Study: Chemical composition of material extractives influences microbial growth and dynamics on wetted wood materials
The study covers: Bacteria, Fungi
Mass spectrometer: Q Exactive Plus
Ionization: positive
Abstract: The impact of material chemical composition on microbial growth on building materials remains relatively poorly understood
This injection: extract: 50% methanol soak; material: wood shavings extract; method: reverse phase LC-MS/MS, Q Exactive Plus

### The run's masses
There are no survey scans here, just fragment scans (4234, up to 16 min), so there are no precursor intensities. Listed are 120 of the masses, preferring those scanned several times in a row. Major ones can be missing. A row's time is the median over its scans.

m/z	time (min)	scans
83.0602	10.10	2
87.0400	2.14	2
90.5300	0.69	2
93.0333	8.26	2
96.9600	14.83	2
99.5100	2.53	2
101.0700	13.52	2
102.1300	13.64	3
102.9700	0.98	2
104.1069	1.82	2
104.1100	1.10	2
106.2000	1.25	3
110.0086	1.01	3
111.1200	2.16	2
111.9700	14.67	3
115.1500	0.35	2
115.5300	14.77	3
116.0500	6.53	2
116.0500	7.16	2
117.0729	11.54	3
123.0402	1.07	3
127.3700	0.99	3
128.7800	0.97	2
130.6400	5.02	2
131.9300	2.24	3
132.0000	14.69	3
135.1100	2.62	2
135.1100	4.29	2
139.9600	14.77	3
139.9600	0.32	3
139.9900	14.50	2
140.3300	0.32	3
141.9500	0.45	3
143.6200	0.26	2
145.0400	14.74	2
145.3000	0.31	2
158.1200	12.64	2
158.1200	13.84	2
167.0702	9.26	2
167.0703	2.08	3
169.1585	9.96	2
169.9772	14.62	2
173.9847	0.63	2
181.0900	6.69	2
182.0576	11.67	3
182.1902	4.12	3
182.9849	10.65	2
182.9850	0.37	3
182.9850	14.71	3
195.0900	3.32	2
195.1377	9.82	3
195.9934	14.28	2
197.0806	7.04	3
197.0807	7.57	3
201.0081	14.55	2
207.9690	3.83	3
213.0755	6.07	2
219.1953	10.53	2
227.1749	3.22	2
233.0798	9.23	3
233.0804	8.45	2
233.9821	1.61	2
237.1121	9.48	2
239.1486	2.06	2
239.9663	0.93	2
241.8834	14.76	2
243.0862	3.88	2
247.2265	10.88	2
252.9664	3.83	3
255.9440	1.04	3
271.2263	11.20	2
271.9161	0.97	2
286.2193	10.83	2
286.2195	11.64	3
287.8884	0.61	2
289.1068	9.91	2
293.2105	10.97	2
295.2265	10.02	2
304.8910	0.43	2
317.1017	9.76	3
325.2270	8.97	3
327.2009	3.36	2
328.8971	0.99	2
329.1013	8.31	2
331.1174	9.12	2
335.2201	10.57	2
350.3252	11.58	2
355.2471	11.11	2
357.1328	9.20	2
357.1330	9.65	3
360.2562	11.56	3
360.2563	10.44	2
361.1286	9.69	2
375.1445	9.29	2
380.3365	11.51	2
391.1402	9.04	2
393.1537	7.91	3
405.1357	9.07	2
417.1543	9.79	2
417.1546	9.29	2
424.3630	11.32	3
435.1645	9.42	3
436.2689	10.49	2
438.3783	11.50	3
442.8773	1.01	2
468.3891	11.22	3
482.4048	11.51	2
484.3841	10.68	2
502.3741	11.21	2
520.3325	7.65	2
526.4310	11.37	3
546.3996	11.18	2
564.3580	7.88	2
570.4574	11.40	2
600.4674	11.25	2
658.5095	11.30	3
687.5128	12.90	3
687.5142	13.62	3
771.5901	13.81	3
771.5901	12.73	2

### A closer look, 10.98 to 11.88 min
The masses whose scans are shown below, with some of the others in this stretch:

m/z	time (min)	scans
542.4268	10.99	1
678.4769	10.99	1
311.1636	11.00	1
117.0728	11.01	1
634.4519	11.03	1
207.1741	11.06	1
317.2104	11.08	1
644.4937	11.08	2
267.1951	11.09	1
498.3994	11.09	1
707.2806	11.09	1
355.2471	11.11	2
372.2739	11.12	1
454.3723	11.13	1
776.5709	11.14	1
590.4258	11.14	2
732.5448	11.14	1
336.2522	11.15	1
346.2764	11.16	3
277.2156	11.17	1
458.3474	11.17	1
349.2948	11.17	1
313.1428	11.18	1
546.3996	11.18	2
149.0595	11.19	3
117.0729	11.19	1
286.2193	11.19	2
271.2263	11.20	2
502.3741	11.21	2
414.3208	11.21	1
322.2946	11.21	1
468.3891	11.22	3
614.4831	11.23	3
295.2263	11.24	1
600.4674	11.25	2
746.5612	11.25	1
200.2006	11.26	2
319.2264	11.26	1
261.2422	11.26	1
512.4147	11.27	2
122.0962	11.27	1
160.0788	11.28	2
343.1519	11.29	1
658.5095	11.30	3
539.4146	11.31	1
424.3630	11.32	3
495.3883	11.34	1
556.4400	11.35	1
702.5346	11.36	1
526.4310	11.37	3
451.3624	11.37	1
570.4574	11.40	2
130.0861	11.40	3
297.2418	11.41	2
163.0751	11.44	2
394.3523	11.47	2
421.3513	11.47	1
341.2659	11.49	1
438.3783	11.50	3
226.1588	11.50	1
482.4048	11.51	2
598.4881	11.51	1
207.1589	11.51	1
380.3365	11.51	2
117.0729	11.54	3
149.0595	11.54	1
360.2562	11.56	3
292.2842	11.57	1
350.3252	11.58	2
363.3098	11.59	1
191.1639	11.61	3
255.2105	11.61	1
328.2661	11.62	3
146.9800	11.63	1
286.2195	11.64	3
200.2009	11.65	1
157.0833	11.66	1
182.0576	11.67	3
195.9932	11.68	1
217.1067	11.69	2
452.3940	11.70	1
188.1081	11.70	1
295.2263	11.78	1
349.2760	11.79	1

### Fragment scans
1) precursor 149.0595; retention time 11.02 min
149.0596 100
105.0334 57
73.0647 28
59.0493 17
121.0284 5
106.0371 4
Ion formula C9H9O2+; adduct and structure open. Confidence 0.98.
Chance of each structure: 2-Hydroxyethyl benzoate, O=C(OCCO)c1ccccc1 as [M+H-H2O]+, p=9%; Vinyl benzoate, C=COC(=O)c1ccccc1 as [M+H]+, p=5%; Cinnamic acid, O=C(O)C=Cc1ccccc1 as [M+H]+, p=4%; other, p=82%
Peak formulas, by exact mass: 149.0596 C9H9O2+ precursor; 121.0284 C7H5O2+; 105.0334 C7H5O+

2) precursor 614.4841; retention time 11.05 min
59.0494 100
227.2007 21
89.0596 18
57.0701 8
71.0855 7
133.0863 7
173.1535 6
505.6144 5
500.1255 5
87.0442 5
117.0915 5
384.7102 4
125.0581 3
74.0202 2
C31H68NO10+; most likely C31H64O10 as [M+NH4]+. No structure assigned. Confidence 0.89. Class: Organooxygen compounds.
Chance of each structure for C31H64O10 [M+NH4]+: CCCCOCC(C)OCC(C)OCC(C)OCC(C)OCC(C)OCC(C)OCC(C)OCC(C)OCC(C)O, p=46%; CCCCOC(C)COC(C)COC(C)COC(C)COC(C)COC(C)COC(C)COC(C)COC(C)CO, p=9%; other, p=45%
Peak formulas, by exact mass: 227.2007 C14H27O2+; 173.1535 C10H21O2+; 133.0863 C6H13O3+; 117.0915 C6H13O2+; 89.0596 C4H9O2+; 87.0442 C4H7O2+; 71.0855 C5H11+; 59.0494 C3H7O+; 57.0701 C4H9+

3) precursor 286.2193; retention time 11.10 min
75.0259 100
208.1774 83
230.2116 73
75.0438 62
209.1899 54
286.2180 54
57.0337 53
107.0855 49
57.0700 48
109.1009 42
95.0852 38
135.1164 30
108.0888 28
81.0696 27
Tentative composition C19H28NO+. May be an in-source fragment. Confidence 0.69.
Peak formulas, by exact mass: 286.2180 C19H28NO+ precursor; 209.1899 C14H25O+; 135.1164 C10H15+; 109.1009 C8H13+; 107.0855 C8H11+; 95.0852 C7H11+; 81.0696 C6H9+; 57.0700 C4H9+; 57.0337 C3H5O+

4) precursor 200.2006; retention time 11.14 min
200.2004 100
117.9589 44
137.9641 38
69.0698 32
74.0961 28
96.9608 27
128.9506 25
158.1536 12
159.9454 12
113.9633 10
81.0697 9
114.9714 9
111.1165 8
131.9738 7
C12H26NO+; most likely C12H25NO as [M+H]+. No structure assigned.

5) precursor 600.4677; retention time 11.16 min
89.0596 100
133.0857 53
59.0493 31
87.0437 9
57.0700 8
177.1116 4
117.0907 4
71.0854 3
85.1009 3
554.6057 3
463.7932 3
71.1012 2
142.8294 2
Level 3: C30H62O10 | [M+NH4]+ | Polidocanol or isomer | C(O)COCCOCCOCCOCCOCCOCCOCCOCCOCCCCCCCCCCCC Branching and double-bond position are not determined by this spectrum.
Peak formulas, by exact mass: 177.1116 C8H17O4+; 133.0857 C6H13O3+; 117.0907 C6H13O2+; 89.0596 C4H9O2+; 85.1009 C6H13+; 71.0854 C5H11+; 57.0700 C4H9+

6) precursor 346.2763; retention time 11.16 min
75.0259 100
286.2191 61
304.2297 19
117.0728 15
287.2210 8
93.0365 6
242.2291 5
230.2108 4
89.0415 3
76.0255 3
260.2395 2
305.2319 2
Tentative formulas, best first: C19H40NO2S+ 0.20. Neutral losses: C3H6 to 304.2297.

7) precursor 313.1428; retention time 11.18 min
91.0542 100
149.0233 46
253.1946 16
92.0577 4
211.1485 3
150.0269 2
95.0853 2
Benzyl butyl phthalate, CCCCOC(=O)c1ccccc1C(=O)OCc1ccccc1 or a close isomer (C19H20O4, [M+H]+). Confidence 0.93.
Peak formulas, by exact mass: 149.0233 C8H5O3+; 91.0542 C7H7+

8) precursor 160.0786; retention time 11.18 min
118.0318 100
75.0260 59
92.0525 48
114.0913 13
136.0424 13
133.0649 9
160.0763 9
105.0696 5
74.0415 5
Tentative composition C7H14NOS+. Confidence 0.57.
Peak formulas, by exact mass: 118.0318 C4H8NOS+; 114.0913 C6H12NO+; 92.0525 C3H10NS+; 75.0260 C3H7S+

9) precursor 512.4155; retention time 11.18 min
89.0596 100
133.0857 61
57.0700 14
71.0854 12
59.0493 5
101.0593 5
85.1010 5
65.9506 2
Likely Dodecylheptaglycol, CCCCCCCCCCCCOCCOCCOCCOCCOCCOCCOCCO or a close isomer (C26H54O8, [M+NH4]+). Confidence 0.73. Class: Organooxygen compounds.
Peak formulas, by exact mass: 133.0857 C6H13O3+; 101.0593 C5H9O2+; 89.0596 C4H9O2+; 85.1010 C6H13+; 71.0854 C5H11+; 59.0493 C3H7O+; 57.0700 C4H9+

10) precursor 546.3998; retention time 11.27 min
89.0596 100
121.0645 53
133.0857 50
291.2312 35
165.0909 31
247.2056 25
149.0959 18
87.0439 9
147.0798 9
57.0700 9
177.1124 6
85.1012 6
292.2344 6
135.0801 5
C29H56NO8+; most likely C29H52O8 as [M+NH4]+. No structure assigned. Confidence 0.98. Class: Phenol ethers.
Chance of each structure for C29H52O8 [M+NH4]+: CCCCCCCCCc1ccc(OCCOCCOCCOCCOCCOCCOCCO)cc1, p=49%; CCCCCCC(C)(C)c1ccc(OCCOCCOCCOCCOCCOCCOCCO)cc1, p=6%; CCC(C)CCC(CC)c1ccc(OCCOCCOCCOCCOCCOCCOCCO)cc1, p=5%; CC(C)CCCCCCc1ccc(OCCOCCOCCOCCOCCOCCOCCO)cc1, p=3%; other, p=37%
Peak formulas, by exact mass: 291.2312 C19H31O2+; 247.2056 C17H27O+; 165.0909 C10H13O2+; 149.0959 C10H13O+; 147.0798 C10H11O+; 135.0801 C9H11O+; 121.0645 C8H9O+; 87.0439 C4H7O2+; 85.1012 C6H13+; 57.0700 C4H9+

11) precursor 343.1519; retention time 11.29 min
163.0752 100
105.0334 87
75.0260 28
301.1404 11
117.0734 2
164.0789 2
Tentatively Di(propylene glycol) dibenzoate, CC(COCC(C)OC(=O)c1ccccc1)OC(=O)c1ccccc1 (C20H22O5, [M+H]+). Confidence 0.59. Class: Benzene and substituted derivatives.
Chance of each structure for C20H22O5 [M+H]+: Di(propylene glycol) dibenzoate, CC(COCC(C)OC(=O)c1ccccc1)OC(=O)c1ccccc1, p=59%; 2-(2-benzoyloxypropoxy)propyl benzoate, CC(COC(=O)c1ccccc1)OCC(C)OC(=O)c1ccccc1, p=11%; 3-(3-benzoyloxypropoxy)propyl benzoate, O=C(OCCCOCCCOC(=O)c1ccccc1)c1ccccc1, p=10%; 2-(1-benzoyloxypropan-2-yloxy)propyl benzoate, CC(COC(=O)c1ccccc1)OC(C)COC(=O)c1ccccc1, p=9%; other, p=11%
Peak formulas, by exact mass: 301.1404 C18H21O4+; 163.0752 C10H11O2+; 105.0334 C7H5O+

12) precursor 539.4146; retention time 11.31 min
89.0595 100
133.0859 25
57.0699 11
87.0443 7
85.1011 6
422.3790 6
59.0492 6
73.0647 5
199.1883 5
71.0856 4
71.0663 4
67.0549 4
Likely Octaethylene glycol monododecyl ether, CCCCCCCCCCCCOCCOCCOCCOCCOCCOCCOCCOCCO or a close isomer (C28H58O9, [M+H]+). Confidence 0.70.
Peak formulas, by exact mass: 133.0859 C6H13O3+; 89.0595 C4H9O2+; 87.0443 C4H7O2+; 85.1011 C6H13+; 73.0647 C4H9O+; 71.0856 C5H11+; 59.0492 C3H7O+; 57.0699 C4H9+

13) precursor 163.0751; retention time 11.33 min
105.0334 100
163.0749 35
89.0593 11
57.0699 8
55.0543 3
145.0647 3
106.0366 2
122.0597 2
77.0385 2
Ion formula C10H11O2+; adduct and structure open. May be an in-source fragment. Confidence 1.00.
Peak formulas, by exact mass: 163.0749 C10H11O2+ precursor; 105.0334 C7H5O+

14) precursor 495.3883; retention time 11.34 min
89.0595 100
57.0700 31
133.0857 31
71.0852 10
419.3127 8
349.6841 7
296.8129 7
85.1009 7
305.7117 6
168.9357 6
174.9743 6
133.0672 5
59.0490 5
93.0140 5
Comes out with scan 9, and the two masses fit one molecule, C26H54O8, as [M+NH4]+ there and [M+H]+ here. That would make the ion C26H55O8+.
Chance of each structure for C26H54O8 [M+H]+: Dodecylheptaglycol, CCCCCCCCCCCCOCCOCCOCCOCCOCCOCCOCCO, p=48%; other, p=52%
Peak formulas, by exact mass: 133.0857 C6H13O3+; 89.0595 C4H9O2+; 85.1009 C6H13+; 71.0852 C5H11+; 59.0490 C3H7O+; 57.0700 C4H9+

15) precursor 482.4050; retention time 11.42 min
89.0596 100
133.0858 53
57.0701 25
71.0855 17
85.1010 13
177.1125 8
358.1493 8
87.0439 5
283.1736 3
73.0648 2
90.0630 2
C25H56NO7+; most likely C25H52O7 as [M+NH4]+. No structure assigned. Confidence 0.98. Class: Organooxygen compounds.
Peak formulas, by exact mass: 87.0439 C4H7O2+; 85.1010 C6H13+; 71.0855 C5H11+; 57.0701 C4H9+

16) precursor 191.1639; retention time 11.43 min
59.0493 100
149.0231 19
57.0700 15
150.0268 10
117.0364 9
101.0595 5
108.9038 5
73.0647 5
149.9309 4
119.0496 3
C10H23O3+; most likely C10H22O3 as [M+H]+. No structure assigned. Confidence 0.97.
Chance of each structure for C10H22O3 [M+H]+: 1-(1-butoxypropan-2-yloxy)propan-2-ol, CCCCOCC(C)OCC(C)O, p=17%; 3-(3-butoxypropoxy)propan-1-ol, CCCCOCCCOCCCO (in silico), p=3%; other, p=80%
Peak formulas, by exact mass: 101.0595 C5H9O2+; 73.0647 C4H9O+; 59.0493 C3H7O+; 57.0700 C4H9+

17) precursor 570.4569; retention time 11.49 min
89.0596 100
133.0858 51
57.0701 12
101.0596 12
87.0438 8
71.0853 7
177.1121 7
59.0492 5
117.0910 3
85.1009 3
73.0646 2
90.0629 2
C29H64NO9+; most likely C29H60O9 as [M+NH4]+. No structure assigned. Confidence 0.92. Class: Organooxygen compounds.
Chance of each structure for C29H60O9 [M+NH4]+: CCCCCCCCCCCC(C)OCCOCCOCCOCCOCCOCCOCCOCCO, p=26%; CCCCCCCCCCCCCOCCOCCOCCOCCOCCOCCOCCOCCO, p=14%; CCCCCCCCCCC(CC)OCCOCCOCCOCCOCCOCCOCCOCCO (in silico), p=4%; CCCCCCC(CCCCCC)OCCOCCOCCOCCOCCOCCOCCOCCO (in silico), p=3%; other, p=53%
Peak formulas, by exact mass: 177.1121 C8H17O4+; 133.0858 C6H13O3+; 101.0596 C5H9O2+; 89.0596 C4H9O2+; 87.0438 C4H7O2+; 71.0853 C5H11+; 59.0492 C3H7O+; 57.0701 C4H9+

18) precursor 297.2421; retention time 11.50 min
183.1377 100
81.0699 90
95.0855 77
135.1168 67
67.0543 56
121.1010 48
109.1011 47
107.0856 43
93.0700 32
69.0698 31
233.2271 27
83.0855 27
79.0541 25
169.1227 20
Ion formula C18H33O3+; adduct and structure open. Confidence 1.00.
Peak formulas, by exact mass: 233.2271 C17H29+; 183.1377 C11H19O2+; 169.1227 C10H17O2+; 135.1168 C10H15+; 121.1010 C9H13+; 109.1011 C8H13+; 107.0856 C8H11+; 95.0855 C7H11+; 93.0700 C7H9+; 83.0855 C6H11+; 81.0699 C6H9+; 79.0541 C6H7+; 69.0698 C5H9+; 67.0543 C5H7+

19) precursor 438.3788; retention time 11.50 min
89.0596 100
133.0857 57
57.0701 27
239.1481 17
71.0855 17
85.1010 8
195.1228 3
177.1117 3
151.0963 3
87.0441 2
C23H52NO6+; most likely C23H48O6 as [M+NH4]+. No structure assigned. Confidence 0.90. Class: Organooxygen compounds.
Peak formulas, by exact mass: 239.1481 C10H23O6+; 85.1010 C6H13+; 71.0855 C5H11+; 57.0701 C4H9+

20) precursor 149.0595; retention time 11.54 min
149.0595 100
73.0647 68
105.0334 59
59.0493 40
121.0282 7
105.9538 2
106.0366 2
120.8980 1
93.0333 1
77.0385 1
Ion formula C9H9O2+; adduct and structure open.

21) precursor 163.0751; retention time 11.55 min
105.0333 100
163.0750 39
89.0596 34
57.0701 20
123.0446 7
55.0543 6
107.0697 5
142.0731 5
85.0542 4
Ion formula C10H11O2+; adduct and structure open. Confidence 1.00.
Chance of each structure for C10H10O2 [M+H]+: Benzoylacetone, CC(=O)CC(=O)c1ccccc1, p=48%; Allyl benzoate, C=CCOC(=O)c1ccccc1, p=10%; other, p=42%
Peak formulas, by exact mass: 163.0750 C10H11O2+ precursor; 123.0446 C7H7O2+; 105.0333 C7H5O+; 55.0543 C4H7+

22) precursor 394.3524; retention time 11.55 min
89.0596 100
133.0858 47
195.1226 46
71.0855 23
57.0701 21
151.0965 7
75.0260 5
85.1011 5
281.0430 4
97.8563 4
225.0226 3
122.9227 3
C21H48NO5+; most likely C21H44O5 as [M+NH4]+. No structure assigned. Confidence 0.96. Class: Organooxygen compounds.
Peak formulas, by exact mass: 195.1226 C8H19O5+; 151.0965 C6H15O4+; 85.1011 C6H13+; 71.0855 C5H11+; 57.0701 C4H9+

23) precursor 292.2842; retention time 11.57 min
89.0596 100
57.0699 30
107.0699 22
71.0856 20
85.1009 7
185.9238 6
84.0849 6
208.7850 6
Likely 2-(2-dodecoxyethoxy)ethanol, CCCCCCCCCCCCOCCOCCO or a close isomer (C16H34O3, [M+NH4]+). Confidence 0.73. Class: Organooxygen compounds.
Peak formulas, by exact mass: 107.0699 C4H11O3+; 85.1009 C6H13+; 71.0856 C5H11+; 57.0699 C4H9+

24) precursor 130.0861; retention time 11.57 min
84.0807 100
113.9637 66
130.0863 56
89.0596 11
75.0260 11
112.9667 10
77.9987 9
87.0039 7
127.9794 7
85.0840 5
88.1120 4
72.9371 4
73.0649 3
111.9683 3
C6H12NO2+; most likely C6H11NO2 as [M+H]+. No structure assigned. Confidence 0.97.
Chance of each structure for C6H11NO2 [M+H]+: Pipecolic acid, O=C(O)C1CCCCN1, p=11%; cycloleucine, NC1(C(=O)O)CCCC1, p=4%; other, p=85%
Peak formulas, by exact mass: 130.0863 C6H12NO2+ precursor; 89.0596 C4H9O2+; 84.0807 C5H10N+

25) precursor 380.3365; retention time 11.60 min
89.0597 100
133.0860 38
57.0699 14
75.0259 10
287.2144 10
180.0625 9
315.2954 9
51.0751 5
Likely 3,6,9,12-Tetraoxatetracosan-1-ol, CCCCCCCCCCCCOCCOCCOCCOCCO or a close isomer (C20H42O5, [M+NH4]+). Confidence 0.74. Class: Organooxygen compounds.
Peak formulas, by exact mass: 57.0699 C4H9+

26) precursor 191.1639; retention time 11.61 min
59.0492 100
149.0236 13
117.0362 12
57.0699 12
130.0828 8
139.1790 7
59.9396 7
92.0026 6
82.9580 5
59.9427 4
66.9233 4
C10H23O3+; most likely C10H22O3 as [M+H]+. No structure assigned. Confidence 0.92. Class: Organooxygen compounds.
Chance of each structure for C10H22O3 [M+H]+: 1-(1-butoxypropan-2-yloxy)propan-2-ol, CCCCOCC(C)OCC(C)O, p=17%; 3-(3-butoxypropoxy)propan-1-ol, CCCCOCCCOCCCO (in silico), p=3%; other, p=80%
Peak formulas, by exact mass: 59.0492 C3H7O+; 57.0699 C4H9+

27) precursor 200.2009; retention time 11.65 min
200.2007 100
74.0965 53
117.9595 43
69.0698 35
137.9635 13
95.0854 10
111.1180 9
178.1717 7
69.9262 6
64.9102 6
C12H26NO+; most likely C12H25NO as [M+H]+. No structure assigned. Confidence 0.84.
Chance of each structure for C12H25NO [M+H]+: N,N-diethyloctanamide, CCCCCCCC(=O)N(CC)CC, p=16%; other, p=84%
Peak formulas, by exact mass: 200.2007 C12H26NO+ precursor; 111.1180 C8H15+; 95.0854 C7H11+; 74.0965 C4H12N+; 69.0698 C5H9+

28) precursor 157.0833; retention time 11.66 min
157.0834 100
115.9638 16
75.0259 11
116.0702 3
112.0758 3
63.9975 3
Tentative composition C6H14NaO3+. Another ion of the same compound would help confirm this.

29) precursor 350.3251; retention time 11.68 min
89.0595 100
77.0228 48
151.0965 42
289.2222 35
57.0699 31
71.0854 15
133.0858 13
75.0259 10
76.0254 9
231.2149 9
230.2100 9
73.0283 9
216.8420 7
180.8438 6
Tentatively 2-[2-(2-tridecoxyethoxy)ethoxy]ethanol, CCCCCCCCCCCCCOCCOCCOCCO or a related isomer (C19H40O4, [M+NH4]+). Confidence 0.65.
Peak formulas, by exact mass: 151.0965 C6H15O4+; 77.0228 C2H5O3+; 73.0283 C3H5O2+; 71.0854 C5H11+; 57.0699 C4H9+

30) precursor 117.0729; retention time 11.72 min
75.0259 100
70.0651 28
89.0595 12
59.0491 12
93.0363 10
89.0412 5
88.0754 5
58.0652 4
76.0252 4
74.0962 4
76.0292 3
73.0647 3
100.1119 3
Neutral losses: C3H6 to 75.0259.

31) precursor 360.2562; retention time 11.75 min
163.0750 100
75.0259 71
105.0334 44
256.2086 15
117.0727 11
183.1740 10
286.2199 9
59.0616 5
Tentative composition C19H38NO3S+. This scan alone may not settle the call. Confidence 0.83.
Peak formulas, by exact mass: 286.2199 C16H32NOS+; 256.2086 C15H30NS+; 183.1740 C12H23O+; 163.0750 C10H11O2+; 117.0727 C6H13S+; 105.0334 C7H5O+; 75.0259 C3H7S+

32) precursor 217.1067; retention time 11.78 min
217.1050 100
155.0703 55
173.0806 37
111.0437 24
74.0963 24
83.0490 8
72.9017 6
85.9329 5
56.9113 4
Tentatively Lactone G (AA-DEG), O=C1CCCCC(=O)OCCOCCO1 (C10H16O5, [M+H]+). This scan alone may not settle the call. Confidence 0.59.
Chance of each structure: Lactone G (AA-DEG), O=C1CCCCC(=O)OCCOCCO1 as [M+H]+, p=59%; bis(2-hydroxyethyl) hexanedioate, O=C(CCCCC(=O)OCCO)OCCO as [M+H-H2O]+, p=6%; 6-[2-(2-hydroxyethoxy)ethoxy]-6-oxohexanoic acid, O=C(O)CCCCC(=O)OCCOCCO as [M+H-H2O]+, p=5%; other, p=30%
Peak formulas, by exact mass: 217.1050 C10H17O5+ precursor; 173.0806 C8H13O4+; 155.0703 C8H11O3+; 111.0437 C6H7O2+; 83.0490 C5H7O+

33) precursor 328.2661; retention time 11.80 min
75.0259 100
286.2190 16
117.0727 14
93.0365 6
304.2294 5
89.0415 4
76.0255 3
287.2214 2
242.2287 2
Tentative formulas, best first: C19H38NOS+ 0.25. Neutral losses: C3H6 to 286.2190.

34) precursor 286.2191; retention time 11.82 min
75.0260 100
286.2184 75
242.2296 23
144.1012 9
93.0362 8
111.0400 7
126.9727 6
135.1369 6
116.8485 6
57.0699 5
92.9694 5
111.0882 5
Tentative formulas, best first: C16H32NOS+ 0.25. Neutral losses: CO2 to 242.2296. Fragments with one fitting formula: 57.0699 C4H9+.

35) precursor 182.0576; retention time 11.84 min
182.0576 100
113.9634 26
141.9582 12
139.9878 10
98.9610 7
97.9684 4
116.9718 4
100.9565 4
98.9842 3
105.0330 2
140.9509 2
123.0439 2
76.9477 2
Likely inorganic or metal-containing ion. Confidence 0.80.

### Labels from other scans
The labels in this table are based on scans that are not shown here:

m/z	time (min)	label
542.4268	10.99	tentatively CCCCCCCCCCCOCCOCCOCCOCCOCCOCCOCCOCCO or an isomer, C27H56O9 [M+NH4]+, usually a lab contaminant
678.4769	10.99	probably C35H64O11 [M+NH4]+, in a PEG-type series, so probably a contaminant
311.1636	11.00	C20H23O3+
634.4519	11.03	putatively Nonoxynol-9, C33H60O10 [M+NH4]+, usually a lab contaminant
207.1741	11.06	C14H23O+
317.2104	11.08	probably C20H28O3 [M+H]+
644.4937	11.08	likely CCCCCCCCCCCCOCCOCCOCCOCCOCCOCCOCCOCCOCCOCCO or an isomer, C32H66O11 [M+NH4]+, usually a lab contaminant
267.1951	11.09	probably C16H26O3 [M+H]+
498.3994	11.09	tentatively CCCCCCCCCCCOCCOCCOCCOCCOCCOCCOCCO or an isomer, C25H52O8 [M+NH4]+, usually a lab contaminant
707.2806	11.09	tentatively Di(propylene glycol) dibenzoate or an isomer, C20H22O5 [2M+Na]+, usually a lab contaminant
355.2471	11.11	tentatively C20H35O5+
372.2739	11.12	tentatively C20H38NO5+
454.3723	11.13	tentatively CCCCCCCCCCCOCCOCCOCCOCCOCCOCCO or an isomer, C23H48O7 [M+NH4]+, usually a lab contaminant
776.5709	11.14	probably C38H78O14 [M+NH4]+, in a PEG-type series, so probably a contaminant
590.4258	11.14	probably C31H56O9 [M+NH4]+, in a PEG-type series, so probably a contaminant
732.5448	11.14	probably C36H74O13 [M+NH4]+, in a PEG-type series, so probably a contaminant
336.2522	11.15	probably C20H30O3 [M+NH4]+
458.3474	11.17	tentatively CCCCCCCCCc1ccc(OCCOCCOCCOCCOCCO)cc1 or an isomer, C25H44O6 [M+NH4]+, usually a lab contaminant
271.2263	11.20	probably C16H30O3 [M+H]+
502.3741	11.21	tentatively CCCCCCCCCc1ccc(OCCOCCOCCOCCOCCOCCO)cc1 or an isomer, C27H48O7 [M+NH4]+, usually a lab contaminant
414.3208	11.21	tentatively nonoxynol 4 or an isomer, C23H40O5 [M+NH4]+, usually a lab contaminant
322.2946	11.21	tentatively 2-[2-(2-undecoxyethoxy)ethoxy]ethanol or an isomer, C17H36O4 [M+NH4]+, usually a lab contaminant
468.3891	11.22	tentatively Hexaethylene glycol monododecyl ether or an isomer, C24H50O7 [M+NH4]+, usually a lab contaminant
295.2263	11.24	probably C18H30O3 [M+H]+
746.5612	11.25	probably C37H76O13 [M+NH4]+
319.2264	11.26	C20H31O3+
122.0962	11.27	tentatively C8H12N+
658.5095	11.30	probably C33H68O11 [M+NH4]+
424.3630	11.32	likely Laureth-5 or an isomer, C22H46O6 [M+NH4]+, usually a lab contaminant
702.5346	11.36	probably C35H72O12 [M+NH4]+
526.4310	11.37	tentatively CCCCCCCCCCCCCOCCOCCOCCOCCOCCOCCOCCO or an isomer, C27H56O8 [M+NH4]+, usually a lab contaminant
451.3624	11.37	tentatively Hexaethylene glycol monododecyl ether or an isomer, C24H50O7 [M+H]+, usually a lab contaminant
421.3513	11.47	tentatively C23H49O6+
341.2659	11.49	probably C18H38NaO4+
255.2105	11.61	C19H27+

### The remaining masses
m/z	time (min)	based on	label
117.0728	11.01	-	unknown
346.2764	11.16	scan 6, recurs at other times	unknown (perhaps background, or a peak's tail)
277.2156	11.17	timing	probably [M+H-H2O]+ of the molecule that gives 295.2263 (C18H30O3)
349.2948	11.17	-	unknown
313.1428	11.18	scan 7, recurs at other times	Benzyl butyl phthalate or an isomer, C19H20O4 [M+H]+, usually a lab contaminant (perhaps background, or a peak's tail)
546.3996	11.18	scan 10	probably C29H52O8 [M+NH4]+, in a PEG-type series, so probably a contaminant
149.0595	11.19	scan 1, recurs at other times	C9H9O2+ (perhaps background, or a peak's tail)
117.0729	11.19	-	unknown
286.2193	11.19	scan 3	tentatively C19H28NO+
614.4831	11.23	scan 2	probably C31H64O10 [M+NH4]+
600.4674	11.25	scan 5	tentatively Polidocanol or an isomer, C30H62O10 [M+NH4]+, usually a lab contaminant
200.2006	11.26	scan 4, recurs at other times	probably C12H25NO [M+H]+ (perhaps background, or a peak's tail)
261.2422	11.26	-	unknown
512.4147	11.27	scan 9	likely Dodecylheptaglycol or an isomer, C26H54O8 [M+NH4]+, usually a lab contaminant
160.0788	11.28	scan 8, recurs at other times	tentatively C7H14NOS+ (perhaps background, or a peak's tail)
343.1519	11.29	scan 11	tentatively Di(propylene glycol) dibenzoate, C20H22O5 [M+H]+, usually a lab contaminant
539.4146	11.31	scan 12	likely Octaethylene glycol monododecyl ether or an isomer, C28H58O9 [M+H]+, usually a lab contaminant
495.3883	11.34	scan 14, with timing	probably [M+H]+ of the molecule that gives 512.4147 (likely Dodecylheptaglycol or an isomer), usually a lab contaminant
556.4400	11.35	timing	probably [M+NH4]+ of the molecule that gives 539.4146 (likely Octaethylene glycol monododecyl ether or an isomer), usually a lab contaminant
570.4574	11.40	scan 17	probably C29H60O9 [M+NH4]+, in a PEG-type series, so probably a contaminant
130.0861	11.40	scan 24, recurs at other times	probably C6H11NO2 [M+H]+ (perhaps background, or a peak's tail)
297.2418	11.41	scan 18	C18H33O3+
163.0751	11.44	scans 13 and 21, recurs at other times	C10H11O2+ (perhaps background, or a peak's tail)
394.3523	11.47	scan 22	probably C21H44O5 [M+NH4]+, in a PEG-type series, so probably a contaminant
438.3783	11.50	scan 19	probably C23H48O6 [M+NH4]+, in a PEG-type series, so probably a contaminant
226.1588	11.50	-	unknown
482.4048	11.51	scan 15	probably C25H52O7 [M+NH4]+, in a PEG-type series, so probably a contaminant
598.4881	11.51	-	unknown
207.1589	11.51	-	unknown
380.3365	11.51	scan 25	likely 3,6,9,12-Tetraoxatetracosan-1-ol or an isomer, C20H42O5 [M+NH4]+, usually a lab contaminant
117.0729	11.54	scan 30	unknown
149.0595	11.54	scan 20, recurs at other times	probably C9H9O2+ (perhaps background, or a peak's tail)
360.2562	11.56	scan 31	tentatively C19H38NO3S+
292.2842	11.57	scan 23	likely 2-(2-dodecoxyethoxy)ethanol or an isomer, C16H34O3 [M+NH4]+, usually a lab contaminant
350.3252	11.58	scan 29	tentatively 2-[2-(2-tridecoxyethoxy)ethoxy]ethanol or an isomer, C19H40O4 [M+NH4]+, usually a lab contaminant
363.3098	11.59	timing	probably [M+H]+ of the molecule that gives 380.3365 (likely 3,6,9,12-Tetraoxatetracosan-1-ol or an isomer), usually a lab contaminant
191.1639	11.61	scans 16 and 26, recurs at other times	probably C10H22O3 [M+H]+ (perhaps background, or a peak's tail)
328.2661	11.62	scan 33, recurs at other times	unknown (perhaps background, or a peak's tail)
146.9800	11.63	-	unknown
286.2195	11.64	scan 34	unknown
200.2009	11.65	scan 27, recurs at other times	probably C12H25NO [M+H]+ (perhaps background, or a peak's tail)
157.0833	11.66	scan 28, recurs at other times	tentatively C6H14NaO3+ (perhaps background, or a peak's tail)
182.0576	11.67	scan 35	probably an inorganic or metal-containing ion
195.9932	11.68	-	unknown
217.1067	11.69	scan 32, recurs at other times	tentatively Lactone G (AA-DEG), C10H16O5 [M+H]+, usually a lab contaminant (perhaps background, or a peak's tail)
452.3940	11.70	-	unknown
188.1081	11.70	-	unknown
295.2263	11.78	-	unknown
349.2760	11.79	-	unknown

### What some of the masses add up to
- At 11.24 min, 2 masses probably come from one molecule, C18H30O3: 295.2263 [M+H]+ and 277.2156 [M+H-H2O]+.
- At 11.27 min, 2 masses probably come from one molecule, likely Dodecylheptaglycol or an isomer (C26H54O8), usually a lab contaminant: 512.4147 [M+NH4]+ and 495.3883 [M+H]+.
- At 11.31 min, 2 masses probably come from one molecule, likely Octaethylene glycol monododecyl ether or an isomer (C28H58O9), usually a lab contaminant: 539.4146 [M+H]+ and 556.4400 [M+NH4]+.
- At 11.51 min, 2 masses probably come from one molecule, likely 3,6,9,12-Tetraoxatetracosan-1-ol or an isomer (C20H42O5), usually a lab contaminant: 380.3365 [M+NH4]+ and 363.3098 [M+H]+.